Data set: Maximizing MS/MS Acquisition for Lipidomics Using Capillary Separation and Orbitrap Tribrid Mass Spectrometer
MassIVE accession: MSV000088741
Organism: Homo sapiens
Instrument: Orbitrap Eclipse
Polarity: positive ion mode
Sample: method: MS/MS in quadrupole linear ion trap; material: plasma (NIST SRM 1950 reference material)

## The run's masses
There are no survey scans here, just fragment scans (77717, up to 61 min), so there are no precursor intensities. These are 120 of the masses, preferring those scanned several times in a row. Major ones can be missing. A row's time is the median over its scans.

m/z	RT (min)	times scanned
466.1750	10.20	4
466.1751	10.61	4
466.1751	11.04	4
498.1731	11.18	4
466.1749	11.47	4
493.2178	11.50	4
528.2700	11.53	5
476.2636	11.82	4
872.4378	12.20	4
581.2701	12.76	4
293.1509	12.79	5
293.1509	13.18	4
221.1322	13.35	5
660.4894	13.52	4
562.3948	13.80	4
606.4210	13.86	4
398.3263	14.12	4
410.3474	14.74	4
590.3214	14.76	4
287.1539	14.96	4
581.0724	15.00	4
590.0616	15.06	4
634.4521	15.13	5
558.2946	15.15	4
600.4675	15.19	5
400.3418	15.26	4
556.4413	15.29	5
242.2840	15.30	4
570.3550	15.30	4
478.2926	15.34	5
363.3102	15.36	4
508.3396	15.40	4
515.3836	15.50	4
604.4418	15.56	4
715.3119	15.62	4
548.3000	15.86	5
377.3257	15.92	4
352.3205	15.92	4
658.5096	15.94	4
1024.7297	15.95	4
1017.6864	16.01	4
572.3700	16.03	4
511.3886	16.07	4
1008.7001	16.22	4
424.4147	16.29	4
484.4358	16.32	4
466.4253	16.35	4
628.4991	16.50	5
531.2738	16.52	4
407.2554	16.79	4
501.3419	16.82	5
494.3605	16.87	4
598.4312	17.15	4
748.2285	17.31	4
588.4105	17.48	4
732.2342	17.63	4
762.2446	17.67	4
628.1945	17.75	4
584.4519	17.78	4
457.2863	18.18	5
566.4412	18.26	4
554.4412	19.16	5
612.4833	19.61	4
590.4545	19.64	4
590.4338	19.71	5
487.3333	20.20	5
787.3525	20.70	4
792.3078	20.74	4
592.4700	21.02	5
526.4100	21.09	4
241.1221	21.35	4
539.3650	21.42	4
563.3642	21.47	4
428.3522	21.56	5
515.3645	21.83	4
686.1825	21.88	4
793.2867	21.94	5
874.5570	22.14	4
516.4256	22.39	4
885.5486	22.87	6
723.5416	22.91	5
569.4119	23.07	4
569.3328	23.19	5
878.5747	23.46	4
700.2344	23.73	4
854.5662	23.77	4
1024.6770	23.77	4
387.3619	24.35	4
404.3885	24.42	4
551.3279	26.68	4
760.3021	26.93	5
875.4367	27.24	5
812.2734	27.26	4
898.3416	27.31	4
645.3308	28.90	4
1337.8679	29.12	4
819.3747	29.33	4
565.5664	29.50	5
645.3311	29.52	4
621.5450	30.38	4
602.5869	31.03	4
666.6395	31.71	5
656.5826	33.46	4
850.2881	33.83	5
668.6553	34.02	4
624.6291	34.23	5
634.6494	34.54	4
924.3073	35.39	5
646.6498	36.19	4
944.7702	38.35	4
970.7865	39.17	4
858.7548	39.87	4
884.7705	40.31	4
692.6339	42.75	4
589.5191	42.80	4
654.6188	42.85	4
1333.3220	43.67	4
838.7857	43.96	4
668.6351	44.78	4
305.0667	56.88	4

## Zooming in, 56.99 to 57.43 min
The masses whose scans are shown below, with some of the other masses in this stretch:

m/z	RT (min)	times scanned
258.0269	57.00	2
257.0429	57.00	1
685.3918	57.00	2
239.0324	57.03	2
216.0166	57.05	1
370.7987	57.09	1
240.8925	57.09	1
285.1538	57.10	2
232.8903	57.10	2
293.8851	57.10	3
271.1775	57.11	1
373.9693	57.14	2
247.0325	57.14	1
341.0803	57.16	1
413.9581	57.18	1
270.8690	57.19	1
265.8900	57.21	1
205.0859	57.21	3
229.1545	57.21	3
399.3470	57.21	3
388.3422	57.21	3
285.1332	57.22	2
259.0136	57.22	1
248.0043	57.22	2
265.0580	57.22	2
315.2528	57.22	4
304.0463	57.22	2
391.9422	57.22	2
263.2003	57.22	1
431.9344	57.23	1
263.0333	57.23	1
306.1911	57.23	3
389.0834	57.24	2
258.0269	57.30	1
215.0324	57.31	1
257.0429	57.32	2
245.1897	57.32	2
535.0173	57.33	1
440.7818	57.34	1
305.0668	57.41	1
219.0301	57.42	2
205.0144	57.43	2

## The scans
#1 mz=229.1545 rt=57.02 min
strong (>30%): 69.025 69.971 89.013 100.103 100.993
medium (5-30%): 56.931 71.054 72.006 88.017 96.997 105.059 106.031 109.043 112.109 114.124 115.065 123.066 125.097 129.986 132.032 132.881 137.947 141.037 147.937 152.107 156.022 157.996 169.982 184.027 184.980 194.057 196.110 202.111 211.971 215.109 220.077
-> Ion formula probably C11H21N2O3+. A better scan would help confirm this. Much of the strong signal is not assigned to this ion.

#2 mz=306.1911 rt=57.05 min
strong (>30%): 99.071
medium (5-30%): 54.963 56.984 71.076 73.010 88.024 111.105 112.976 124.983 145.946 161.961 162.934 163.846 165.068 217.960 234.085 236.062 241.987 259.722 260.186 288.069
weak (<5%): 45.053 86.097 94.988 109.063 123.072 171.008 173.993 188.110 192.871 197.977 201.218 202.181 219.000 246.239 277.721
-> Ion formula probably C14H28NO6+. A better scan would help confirm this. Much of the strong signal is not assigned to this ion.

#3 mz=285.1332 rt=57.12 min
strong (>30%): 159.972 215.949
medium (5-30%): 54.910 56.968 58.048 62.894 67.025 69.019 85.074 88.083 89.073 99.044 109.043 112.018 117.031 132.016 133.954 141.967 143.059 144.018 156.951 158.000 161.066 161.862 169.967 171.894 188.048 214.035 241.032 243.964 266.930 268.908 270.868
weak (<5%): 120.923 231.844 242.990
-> Ion formula probably C14H21O6+. Another ion of the same compound would help confirm this. Much of the strong signal is not assigned to this ion.

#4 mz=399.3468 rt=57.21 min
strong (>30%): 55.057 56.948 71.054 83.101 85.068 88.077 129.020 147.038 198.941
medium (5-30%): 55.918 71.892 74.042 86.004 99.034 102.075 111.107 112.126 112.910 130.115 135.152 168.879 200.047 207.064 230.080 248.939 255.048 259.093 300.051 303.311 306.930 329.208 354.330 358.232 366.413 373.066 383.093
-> Ion formula probably C24H47O4+. Much of the strong signal is not assigned to this ion.

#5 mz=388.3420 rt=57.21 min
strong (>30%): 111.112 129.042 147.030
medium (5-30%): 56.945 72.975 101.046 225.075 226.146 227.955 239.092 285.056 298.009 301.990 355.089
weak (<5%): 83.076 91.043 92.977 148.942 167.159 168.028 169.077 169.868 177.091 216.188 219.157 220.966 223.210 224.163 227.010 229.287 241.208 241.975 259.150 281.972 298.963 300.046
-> Ion formula probably C22H46NO4+.

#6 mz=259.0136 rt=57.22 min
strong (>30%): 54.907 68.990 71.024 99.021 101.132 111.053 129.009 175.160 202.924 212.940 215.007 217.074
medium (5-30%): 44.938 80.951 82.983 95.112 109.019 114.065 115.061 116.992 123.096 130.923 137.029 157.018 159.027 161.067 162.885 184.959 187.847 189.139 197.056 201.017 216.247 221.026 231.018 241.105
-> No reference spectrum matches. Formula: undetermined. Neutral losses: CO to 231.018.

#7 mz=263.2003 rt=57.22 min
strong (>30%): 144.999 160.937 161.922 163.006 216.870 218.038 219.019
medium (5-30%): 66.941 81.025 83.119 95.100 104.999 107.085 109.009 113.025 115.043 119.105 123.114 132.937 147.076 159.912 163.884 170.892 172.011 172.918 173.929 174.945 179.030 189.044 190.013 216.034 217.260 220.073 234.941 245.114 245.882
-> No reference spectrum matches. Formula: undetermined.

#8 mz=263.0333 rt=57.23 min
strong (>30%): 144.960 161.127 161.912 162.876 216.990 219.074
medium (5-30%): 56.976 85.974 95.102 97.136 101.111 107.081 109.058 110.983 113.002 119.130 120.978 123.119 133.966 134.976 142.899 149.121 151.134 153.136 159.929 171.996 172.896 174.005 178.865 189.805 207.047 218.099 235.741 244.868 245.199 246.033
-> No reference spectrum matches. Formula: undetermined. Neutral losses: C2H6O to 216.990.

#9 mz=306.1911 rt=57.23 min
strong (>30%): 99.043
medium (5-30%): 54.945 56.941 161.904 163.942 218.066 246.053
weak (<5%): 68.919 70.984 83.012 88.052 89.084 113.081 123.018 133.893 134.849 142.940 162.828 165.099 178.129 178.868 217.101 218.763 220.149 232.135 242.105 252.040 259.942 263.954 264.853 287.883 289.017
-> Ion formula probably C14H28NO6+. Confidence 0.85.
Peak formulas, by exact mass:
- 99.043: C5H7O2+

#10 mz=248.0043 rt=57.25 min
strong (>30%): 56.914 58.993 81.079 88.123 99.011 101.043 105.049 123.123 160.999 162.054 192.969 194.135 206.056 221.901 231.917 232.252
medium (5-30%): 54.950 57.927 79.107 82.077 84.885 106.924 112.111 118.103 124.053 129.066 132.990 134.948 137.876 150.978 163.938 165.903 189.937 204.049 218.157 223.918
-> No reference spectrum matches. Formula: undetermined.

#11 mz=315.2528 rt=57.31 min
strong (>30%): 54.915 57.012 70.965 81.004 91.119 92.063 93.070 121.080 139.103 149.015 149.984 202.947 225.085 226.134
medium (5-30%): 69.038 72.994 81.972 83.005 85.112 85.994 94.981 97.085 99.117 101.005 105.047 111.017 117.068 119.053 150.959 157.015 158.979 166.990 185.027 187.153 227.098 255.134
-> Ion formula probably C18H35O4+. Much of the strong signal is not assigned to this ion.

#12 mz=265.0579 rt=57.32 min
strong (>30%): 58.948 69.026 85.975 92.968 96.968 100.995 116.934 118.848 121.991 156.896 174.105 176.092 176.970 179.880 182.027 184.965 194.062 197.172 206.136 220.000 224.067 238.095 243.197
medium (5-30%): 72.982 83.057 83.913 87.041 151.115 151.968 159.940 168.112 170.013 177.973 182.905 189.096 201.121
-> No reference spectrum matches. Formula: undetermined. Neutral losses: C2H7N to 220.000.

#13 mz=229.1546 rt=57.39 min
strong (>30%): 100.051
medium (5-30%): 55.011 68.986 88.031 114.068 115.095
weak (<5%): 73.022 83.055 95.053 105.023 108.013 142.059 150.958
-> Ion formula probably C11H21N2O3+. Confidence 0.66.

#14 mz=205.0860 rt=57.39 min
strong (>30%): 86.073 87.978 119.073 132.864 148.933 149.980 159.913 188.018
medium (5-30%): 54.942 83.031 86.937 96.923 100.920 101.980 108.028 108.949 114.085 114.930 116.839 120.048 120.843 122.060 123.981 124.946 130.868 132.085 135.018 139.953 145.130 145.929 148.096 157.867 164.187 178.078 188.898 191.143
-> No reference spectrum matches. Formula: undetermined.

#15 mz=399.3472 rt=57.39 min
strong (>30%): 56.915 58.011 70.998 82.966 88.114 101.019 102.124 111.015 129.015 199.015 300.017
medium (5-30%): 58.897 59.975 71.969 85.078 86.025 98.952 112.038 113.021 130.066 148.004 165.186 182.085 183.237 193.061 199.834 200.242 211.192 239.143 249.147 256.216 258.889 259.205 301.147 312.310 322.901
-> Ion formula probably C24H47O4+. A better scan would help confirm this. Much of the strong signal is not assigned to this ion.

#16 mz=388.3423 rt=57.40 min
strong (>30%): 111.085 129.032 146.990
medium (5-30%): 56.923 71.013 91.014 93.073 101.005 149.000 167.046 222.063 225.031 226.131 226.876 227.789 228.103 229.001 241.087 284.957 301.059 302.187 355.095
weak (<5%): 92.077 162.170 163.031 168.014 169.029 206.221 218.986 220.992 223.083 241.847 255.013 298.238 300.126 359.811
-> Ion formula probably C22H46NO4+. Much of the strong signal is not assigned to this ion.

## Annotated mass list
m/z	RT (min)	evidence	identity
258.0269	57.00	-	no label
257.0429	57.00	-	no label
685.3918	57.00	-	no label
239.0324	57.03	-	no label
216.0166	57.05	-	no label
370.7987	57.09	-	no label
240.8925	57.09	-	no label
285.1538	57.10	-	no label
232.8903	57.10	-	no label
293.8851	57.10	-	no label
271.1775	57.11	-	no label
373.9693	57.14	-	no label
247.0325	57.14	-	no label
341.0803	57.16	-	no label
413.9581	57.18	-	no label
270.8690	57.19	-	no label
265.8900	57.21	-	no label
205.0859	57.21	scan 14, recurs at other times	no label (perhaps background, or a peak's tail)
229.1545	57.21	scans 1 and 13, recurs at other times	tentatively C11H21N2O3+ (the spectrum may be mixed) (perhaps background, or a peak's tail)
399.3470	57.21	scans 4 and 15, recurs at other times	tentatively C24H47O4+ (the spectrum may be mixed) (perhaps background, or a peak's tail)
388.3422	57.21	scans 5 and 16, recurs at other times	tentatively C22H46NO4+ (perhaps background, or a peak's tail)
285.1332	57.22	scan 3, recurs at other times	tentatively C14H21O6+ (the spectrum may be mixed) (perhaps background, or a peak's tail)
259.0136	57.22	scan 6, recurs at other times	no label (perhaps background, or a peak's tail)
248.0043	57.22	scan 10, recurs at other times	no label (perhaps background, or a peak's tail)
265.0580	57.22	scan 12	no label
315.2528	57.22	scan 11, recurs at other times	tentatively C18H35O4+ (the spectrum may be mixed) (perhaps background, or a peak's tail)
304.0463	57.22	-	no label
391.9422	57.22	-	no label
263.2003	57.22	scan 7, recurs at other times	no label (perhaps background, or a peak's tail)
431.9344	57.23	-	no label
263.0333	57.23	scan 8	no label
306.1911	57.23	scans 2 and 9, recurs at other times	tentatively C14H28NO6+ (the spectrum may be mixed) (perhaps background, or a peak's tail)
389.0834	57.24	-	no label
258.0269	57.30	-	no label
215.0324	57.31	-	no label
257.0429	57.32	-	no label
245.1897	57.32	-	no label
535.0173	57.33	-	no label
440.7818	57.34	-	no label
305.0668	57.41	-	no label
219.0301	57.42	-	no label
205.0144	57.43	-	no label